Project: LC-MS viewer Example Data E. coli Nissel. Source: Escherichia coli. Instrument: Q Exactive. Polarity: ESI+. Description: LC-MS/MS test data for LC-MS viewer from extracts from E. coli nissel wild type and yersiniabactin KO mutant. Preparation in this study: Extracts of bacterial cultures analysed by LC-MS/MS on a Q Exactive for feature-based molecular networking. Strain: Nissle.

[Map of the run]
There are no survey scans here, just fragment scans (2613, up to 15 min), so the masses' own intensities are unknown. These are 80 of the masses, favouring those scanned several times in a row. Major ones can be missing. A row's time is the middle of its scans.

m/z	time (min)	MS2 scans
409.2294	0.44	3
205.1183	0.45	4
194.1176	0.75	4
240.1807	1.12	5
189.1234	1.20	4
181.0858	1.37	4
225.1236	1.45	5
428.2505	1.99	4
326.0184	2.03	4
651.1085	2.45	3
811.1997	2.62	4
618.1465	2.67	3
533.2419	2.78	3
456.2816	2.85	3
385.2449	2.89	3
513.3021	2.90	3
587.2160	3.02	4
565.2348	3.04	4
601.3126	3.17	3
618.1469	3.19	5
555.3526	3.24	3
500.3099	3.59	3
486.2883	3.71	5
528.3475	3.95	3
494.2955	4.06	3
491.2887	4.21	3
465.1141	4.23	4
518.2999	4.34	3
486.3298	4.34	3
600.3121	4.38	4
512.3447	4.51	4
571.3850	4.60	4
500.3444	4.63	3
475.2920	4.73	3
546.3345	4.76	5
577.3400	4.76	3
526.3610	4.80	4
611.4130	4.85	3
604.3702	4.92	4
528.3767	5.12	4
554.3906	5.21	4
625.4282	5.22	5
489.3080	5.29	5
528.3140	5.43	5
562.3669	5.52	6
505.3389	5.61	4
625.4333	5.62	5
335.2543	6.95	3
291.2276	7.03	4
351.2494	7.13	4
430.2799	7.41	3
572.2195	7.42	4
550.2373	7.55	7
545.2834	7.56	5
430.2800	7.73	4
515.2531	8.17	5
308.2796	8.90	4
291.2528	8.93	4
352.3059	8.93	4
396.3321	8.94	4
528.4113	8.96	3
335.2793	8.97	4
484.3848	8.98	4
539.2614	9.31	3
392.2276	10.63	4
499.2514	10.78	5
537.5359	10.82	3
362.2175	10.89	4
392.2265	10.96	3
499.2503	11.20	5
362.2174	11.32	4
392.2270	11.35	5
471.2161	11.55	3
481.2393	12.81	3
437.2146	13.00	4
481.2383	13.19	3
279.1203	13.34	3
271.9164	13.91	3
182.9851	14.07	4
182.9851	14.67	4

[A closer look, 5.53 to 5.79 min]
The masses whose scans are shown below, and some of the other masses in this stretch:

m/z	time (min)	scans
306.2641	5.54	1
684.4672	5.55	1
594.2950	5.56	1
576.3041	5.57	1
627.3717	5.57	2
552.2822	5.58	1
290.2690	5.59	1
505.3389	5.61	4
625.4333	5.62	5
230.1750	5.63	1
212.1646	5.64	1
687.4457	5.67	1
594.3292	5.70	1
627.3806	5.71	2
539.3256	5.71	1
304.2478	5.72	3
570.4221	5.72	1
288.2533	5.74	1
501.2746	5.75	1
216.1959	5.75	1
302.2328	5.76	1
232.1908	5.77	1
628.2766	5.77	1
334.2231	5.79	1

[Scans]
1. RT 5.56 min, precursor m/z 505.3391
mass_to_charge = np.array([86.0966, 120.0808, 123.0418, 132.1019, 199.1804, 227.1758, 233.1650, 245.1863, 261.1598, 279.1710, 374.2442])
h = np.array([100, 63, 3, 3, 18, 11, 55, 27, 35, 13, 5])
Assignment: Ion C27H45N4O5+, likely [M+H]+ of C27H44N4O5; structure open. Confidence 0.99. Class: Polypeptides.
Assigned peaks:
86.0966 C5H12N+
120.0808 C8H10N+
199.1804 C11H23N2O+
227.1758 C12H23N2O2+
233.1650 C14H21N2O+
245.1863 C12H25N2O3+
261.1598 C15H21N2O2+
279.1710 C15H23N2O3+
374.2442 C21H32N3O3+

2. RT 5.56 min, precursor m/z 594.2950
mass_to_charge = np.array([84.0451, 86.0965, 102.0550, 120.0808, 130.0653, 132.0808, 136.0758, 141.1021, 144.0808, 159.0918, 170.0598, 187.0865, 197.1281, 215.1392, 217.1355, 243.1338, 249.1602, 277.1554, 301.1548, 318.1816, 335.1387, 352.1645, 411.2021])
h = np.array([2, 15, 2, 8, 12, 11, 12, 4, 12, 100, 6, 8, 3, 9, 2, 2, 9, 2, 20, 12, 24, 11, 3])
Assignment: Low-mass fragments fit 159.0918 C10H11N2+, 144.0808 C10H10N+, 136.0758 C8H10NO+, 132.0808 C9H10N+, 130.0653 C9H8N+, 120.0808 C8H10N+, 86.0965 C5H12N+. Commonly read as 159.0918 (tryptophan immonium), 86.0965 (leucine or isoleucine immonium), though other structures fit.

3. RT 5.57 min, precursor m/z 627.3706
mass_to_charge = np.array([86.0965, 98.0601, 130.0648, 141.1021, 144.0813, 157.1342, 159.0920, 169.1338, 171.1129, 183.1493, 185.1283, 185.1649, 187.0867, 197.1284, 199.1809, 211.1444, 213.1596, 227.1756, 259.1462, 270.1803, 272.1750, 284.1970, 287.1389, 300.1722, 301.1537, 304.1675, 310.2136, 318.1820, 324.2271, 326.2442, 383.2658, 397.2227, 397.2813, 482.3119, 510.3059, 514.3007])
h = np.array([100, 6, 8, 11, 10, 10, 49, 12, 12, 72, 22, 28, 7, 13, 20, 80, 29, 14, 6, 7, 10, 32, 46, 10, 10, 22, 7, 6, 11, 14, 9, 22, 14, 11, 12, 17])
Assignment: Formula candidates: C29H51N6O9+, score 0.24. Low-mass fragments fit 171.1129 C8H15N2O2+, 169.1338 C9H17N2O+, 159.0920 C10H11N2+, 141.1021 C7H13N2O+, 130.0648 C9H8N+, 98.0601 C5H8NO+, 86.0965 C5H12N+. Commonly read as 159.0920 (tryptophan immonium), 86.0965 (leucine or isoleucine immonium), though other structures fit.

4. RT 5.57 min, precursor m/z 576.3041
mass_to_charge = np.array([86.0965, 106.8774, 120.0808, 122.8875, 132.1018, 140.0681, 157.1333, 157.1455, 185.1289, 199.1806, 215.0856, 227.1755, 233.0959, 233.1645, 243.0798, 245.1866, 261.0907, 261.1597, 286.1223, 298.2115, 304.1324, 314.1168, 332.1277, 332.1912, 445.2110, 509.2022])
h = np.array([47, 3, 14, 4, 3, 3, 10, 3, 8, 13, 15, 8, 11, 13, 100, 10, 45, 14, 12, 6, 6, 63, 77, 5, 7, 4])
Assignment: Low-mass fragments fit 157.1333 C8H17N2O+, 120.0808 C8H10N+, 86.0965 C5H12N+. Commonly read as 86.0965 (leucine or isoleucine immonium), though other structures fit.

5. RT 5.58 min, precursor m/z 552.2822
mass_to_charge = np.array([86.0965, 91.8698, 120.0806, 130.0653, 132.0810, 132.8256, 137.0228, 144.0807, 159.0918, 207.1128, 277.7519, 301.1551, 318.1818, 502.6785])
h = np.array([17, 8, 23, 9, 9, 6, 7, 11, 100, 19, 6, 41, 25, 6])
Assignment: Ion C29H38N5O6+, likely [M+H]+ of C29H37N5O6; structure open. Confidence 0.97. Class: Polypeptides.
Assigned peaks:
86.0965 C5H12N+
120.0806 C8H10N+
130.0653 C9H8N+
132.0810 C9H10N+
137.0228 C7H5O3+
144.0807 C10H10N+
159.0918 C10H11N2+
207.1128 C11H15N2O2+
301.1551 C17H21N2O3+
318.1818 C17H24N3O3+

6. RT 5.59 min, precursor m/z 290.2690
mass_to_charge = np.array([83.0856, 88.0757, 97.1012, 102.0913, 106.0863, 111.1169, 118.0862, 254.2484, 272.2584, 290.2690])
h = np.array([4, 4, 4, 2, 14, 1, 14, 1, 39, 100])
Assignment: Ion C16H36NO3+, likely [M+H]+ of C16H35NO3; structure open. Confidence 0.97. Class: Organonitrogen compounds.
Assigned peaks:
83.0856 C6H11+
88.0757 C4H10NO+
97.1012 C7H13+
102.0913 C5H12NO+
106.0863 C4H12NO2+
118.0862 C5H12NO2+
272.2584 C16H34NO2+
290.2690 C16H36NO3+ precursor

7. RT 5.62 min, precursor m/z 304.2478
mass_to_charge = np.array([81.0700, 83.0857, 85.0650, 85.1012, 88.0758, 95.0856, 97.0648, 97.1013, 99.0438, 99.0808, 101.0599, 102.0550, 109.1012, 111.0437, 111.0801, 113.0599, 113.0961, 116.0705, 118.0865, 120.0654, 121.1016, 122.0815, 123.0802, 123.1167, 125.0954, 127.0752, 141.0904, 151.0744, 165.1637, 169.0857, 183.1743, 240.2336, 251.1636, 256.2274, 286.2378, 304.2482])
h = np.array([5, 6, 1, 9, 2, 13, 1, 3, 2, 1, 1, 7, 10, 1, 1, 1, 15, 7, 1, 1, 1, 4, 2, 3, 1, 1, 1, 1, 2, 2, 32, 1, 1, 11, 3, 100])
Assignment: Best ion formula, uncertain: C16H34NO4+. Confidence 0.67.
Assigned peaks:
81.0700 C6H9+
83.0857 C6H11+
85.1012 C6H13+
88.0758 C4H10NO+
95.0856 C7H11+
97.1013 C7H13+
99.0438 C5H7O2+
102.0550 C4H8NO2+
109.1012 C8H13+
113.0961 C7H13O+
116.0705 C5H10NO2+
122.0815 C4H12NO3+
123.0802 C8H11O+
123.1167 C9H15+
165.1637 C12H21+
183.1743 C12H23O+
256.2274 C15H30NO2+
286.2378 C16H32NO3+
304.2482 C16H34NO4+ precursor

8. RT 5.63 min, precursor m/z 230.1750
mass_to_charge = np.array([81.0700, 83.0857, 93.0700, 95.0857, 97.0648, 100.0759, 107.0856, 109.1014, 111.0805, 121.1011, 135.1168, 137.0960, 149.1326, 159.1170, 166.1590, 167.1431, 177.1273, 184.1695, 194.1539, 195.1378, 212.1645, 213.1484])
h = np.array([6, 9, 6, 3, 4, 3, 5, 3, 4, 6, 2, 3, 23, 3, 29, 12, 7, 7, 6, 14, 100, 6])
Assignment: Ion C12H24NO3+, likely [M+H]+ of C12H23NO3; structure open. Confidence 0.98. Class: Fatty Acyls.
Structure candidates for C12H23NO3 [M+H]+, most likely first:
12-amino-12-oxododecanoic acid, NC(=O)CCCCCCCCCCC(=O)O (in silico), p=21%
something else, p=79%
Assigned peaks:
81.0700 C6H9+
83.0857 C6H11+
93.0700 C7H9+
107.0856 C8H11+
111.0805 C7H11O+
121.1011 C9H13+
149.1326 C11H17+
166.1590 C11H20N+
167.1431 C11H19O+
177.1273 C12H17O+
184.1695 C11H22NO+
194.1539 C12H20NO+
195.1378 C12H19O2+
212.1645 C12H22NO2+
213.1484 C12H21O3+

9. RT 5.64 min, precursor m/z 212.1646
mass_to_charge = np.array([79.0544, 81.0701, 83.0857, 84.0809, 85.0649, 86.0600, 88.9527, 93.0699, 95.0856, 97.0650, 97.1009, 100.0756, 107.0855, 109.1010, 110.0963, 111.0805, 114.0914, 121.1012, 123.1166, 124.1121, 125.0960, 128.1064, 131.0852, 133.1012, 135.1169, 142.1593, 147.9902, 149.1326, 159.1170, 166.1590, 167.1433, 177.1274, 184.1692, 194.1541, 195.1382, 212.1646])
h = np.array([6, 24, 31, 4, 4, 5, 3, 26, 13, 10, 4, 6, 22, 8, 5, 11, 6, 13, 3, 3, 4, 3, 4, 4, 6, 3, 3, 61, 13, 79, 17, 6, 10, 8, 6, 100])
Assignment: Elutes with scan 8, and together they fit one molecule, C12H23NO3, as [M+H]+ there and [M+H-H2O]+ here. The ion is then C12H22NO2+.
Assigned peaks:
79.0544 C6H7+
81.0701 C6H9+
83.0857 C6H11+
84.0809 C5H10N+
85.0649 C5H9O+
86.0600 C4H8NO+
93.0699 C7H9+
95.0856 C7H11+
97.0650 C6H9O+
97.1009 C7H13+
100.0756 C5H10NO+
107.0855 C8H11+
109.1010 C8H13+
110.0963 C7H12N+
111.0805 C7H11O+
114.0914 C6H12NO+
121.1012 C9H13+
123.1166 C9H15+
125.0960 C8H13O+
131.0852 C10H11+
133.1012 C10H13+
135.1169 C10H15+
142.1593 C9H20N+
149.1326 C11H17+
159.1170 C12H15+
166.1590 C11H20N+
167.1433 C11H19O+
177.1274 C12H17O+
184.1692 C11H22NO+
194.1541 C12H20NO+
195.1382 C12H19O2+
212.1646 C12H22NO2+ precursor

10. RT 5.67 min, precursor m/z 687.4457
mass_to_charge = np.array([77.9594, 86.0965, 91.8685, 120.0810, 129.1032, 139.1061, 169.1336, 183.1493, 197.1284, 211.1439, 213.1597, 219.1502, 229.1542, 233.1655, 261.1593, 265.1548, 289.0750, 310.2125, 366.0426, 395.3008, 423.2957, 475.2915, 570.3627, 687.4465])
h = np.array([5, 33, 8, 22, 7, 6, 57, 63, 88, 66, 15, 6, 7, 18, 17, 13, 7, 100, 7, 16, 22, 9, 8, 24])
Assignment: Low-mass fragments fit 169.1336 C9H17N2O+, 120.0810 C8H10N+, 86.0965 C5H12N+. Commonly read as 120.0810 (phenylalanine immonium), 86.0965 (leucine or isoleucine immonium), though other structures fit.

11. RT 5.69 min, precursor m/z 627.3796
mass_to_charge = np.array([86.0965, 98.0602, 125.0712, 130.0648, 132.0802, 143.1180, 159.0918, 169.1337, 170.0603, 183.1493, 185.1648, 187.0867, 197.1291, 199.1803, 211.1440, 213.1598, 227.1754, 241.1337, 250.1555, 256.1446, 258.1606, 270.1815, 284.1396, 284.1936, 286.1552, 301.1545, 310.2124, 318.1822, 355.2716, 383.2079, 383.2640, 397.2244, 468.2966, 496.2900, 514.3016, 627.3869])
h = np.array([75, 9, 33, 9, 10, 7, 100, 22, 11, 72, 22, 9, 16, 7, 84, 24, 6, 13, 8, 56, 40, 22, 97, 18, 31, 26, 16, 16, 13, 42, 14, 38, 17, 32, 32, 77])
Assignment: Low-mass fragments fit 169.1337 C9H17N2O+, 159.0918 C10H11N2+, 143.1180 C7H15N2O+, 130.0648 C9H8N+, 125.0712 C6H9N2O+, 98.0602 C5H8NO+, 86.0965 C5H12N+. Commonly read as 159.0918 (tryptophan immonium), 86.0965 (leucine or isoleucine immonium), though other structures fit.

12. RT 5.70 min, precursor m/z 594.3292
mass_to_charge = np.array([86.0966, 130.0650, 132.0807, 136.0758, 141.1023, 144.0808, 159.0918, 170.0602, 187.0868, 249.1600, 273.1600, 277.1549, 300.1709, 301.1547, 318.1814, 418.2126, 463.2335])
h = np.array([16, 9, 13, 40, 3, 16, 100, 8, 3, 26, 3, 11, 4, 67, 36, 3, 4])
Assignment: Ion C32H44N5O6+, likely [M+H]+ of C32H43N5O6; structure open. Confidence 0.99. Class: Polypeptides.
Structure candidates for C32H43N5O6 [M+H]+, most likely first:
CC(C)CC(NC(=O)C(Cc1c[nH]c2ccccc12)NC(=O)C(CC(C)C)NC(=O)C(N)Cc1ccc(O)cc1)C(=O)O (in silico), p=6%
CCC(C)C(NC(=O)C(Cc1c[nH]c2ccccc12)NC(=O)C(CC(C)C)NC(=O)C(N)Cc1ccc(O)cc1)C(=O)O (in silico), p=4%
something else, p=90%
Assigned peaks:
86.0966 C5H12N+
130.0650 C9H8N+
132.0807 C9H10N+
136.0758 C8H10NO+
144.0808 C10H10N+
159.0918 C10H11N2+
170.0602 C11H8NO+
249.1600 C14H21N2O2+
277.1549 C15H21N2O3+
300.1709 C17H22N3O2+
301.1547 C17H21N2O3+
318.1814 C17H24N3O3+
463.2335 C26H31N4O4+

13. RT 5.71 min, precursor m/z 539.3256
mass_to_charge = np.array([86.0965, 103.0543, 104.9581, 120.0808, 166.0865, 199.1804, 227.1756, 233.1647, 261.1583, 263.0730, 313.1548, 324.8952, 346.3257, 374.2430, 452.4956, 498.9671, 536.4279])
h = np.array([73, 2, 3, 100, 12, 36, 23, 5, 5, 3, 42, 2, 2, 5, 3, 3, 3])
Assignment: Low-mass fragments fit 166.0865 C9H12NO2+, 120.0808 C8H10N+, 86.0965 C5H12N+. Commonly read as 120.0808 (phenylalanine immonium), 86.0965 (leucine or isoleucine immonium), though other structures fit.

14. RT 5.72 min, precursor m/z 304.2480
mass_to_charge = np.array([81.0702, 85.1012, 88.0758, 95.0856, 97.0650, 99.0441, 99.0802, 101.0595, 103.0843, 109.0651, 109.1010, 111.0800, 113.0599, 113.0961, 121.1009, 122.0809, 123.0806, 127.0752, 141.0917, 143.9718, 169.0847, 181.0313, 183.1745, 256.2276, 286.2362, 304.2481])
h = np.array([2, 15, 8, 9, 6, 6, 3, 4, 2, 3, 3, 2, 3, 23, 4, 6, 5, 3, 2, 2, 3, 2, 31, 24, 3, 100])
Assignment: Best ion formula, uncertain: C16H34NO4+. Confidence 0.67.
Assigned peaks:
81.0702 C6H9+
85.1012 C6H13+
88.0758 C4H10NO+
95.0856 C7H11+
97.0650 C6H9O+
99.0441 C5H7O2+
99.0802 C6H11O+
101.0595 C5H9O2+
109.0651 C7H9O+
109.1010 C8H13+
111.0800 C7H11O+
113.0599 C6H9O2+
113.0961 C7H13O+
121.1009 C9H13+
122.0809 C4H12NO3+
123.0806 C8H11O+
127.0752 C7H11O2+
141.0917 C8H13O2+
183.1745 C12H23O+
256.2276 C15H30NO2+
304.2481 C16H34NO4+ precursor

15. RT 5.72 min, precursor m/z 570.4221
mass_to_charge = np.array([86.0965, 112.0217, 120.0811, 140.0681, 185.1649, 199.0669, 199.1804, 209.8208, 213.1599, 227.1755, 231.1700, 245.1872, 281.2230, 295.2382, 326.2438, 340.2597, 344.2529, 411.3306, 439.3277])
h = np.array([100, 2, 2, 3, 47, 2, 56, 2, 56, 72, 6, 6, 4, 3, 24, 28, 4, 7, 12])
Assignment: Ion C29H56N5O6+, likely [M+H]+ of C29H55N5O6; structure open. Confidence 0.98. Class: Carboxylic acids and derivatives.
Assigned peaks:
86.0965 C5H12N+
185.1649 C10H21N2O+
199.1804 C11H23N2O+
213.1599 C11H21N2O2+
227.1755 C12H23N2O2+
231.1700 C11H23N2O3+
281.2230 C16H29N2O2+
326.2438 C17H32N3O3+
340.2597 C18H34N3O3+
439.3277 C23H43N4O4+

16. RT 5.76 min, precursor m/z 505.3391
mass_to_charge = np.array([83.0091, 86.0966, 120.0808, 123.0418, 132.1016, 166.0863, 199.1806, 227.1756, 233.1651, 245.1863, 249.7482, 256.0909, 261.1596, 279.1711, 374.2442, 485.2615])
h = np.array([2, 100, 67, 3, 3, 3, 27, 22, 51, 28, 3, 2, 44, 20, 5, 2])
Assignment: Ion C27H45N4O5+, likely [M+H]+ of C27H44N4O5; structure open. Confidence 0.98. Class: Polypeptides.
Assigned peaks:
86.0966 C5H12N+
120.0808 C8H10N+
199.1806 C11H23N2O+
227.1756 C12H23N2O2+
233.1651 C14H21N2O+
245.1863 C12H25N2O3+
261.1596 C15H21N2O2+
279.1711 C15H23N2O3+
374.2442 C21H32N3O3+

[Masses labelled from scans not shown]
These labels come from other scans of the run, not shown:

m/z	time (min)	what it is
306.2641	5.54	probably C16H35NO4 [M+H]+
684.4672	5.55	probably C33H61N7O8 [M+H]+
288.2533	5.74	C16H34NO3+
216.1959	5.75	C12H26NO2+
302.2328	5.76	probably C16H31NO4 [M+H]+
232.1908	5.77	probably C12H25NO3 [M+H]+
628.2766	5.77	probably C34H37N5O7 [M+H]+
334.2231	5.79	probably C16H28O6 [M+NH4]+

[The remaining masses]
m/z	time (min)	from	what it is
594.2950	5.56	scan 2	unknown
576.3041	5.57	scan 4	unknown
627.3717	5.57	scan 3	unknown
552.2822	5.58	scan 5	probably C29H37N5O6 [M+H]+
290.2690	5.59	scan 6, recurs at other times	probably C16H35NO3 [M+H]+ (perhaps background, or a peak's tail)
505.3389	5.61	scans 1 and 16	probably C27H44N4O5 [M+H]+
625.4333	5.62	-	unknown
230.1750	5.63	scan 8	probably C12H23NO3 [M+H]+
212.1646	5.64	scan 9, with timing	probably [M+H-H2O]+ of the molecule that gives 230.1750 (C12H23NO3)
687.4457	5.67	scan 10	unknown
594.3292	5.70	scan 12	probably C32H43N5O6 [M+H]+
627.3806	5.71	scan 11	unknown
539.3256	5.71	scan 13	unknown
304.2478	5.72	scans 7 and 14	tentatively C16H34NO4+
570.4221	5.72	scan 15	probably C29H55N5O6 [M+H]+
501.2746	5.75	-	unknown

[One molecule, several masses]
- At 5.63 min, 2 masses probably come from one molecule, C12H23NO3: 230.1750 [M+H]+ and 212.1646 [M+H-H2O]+.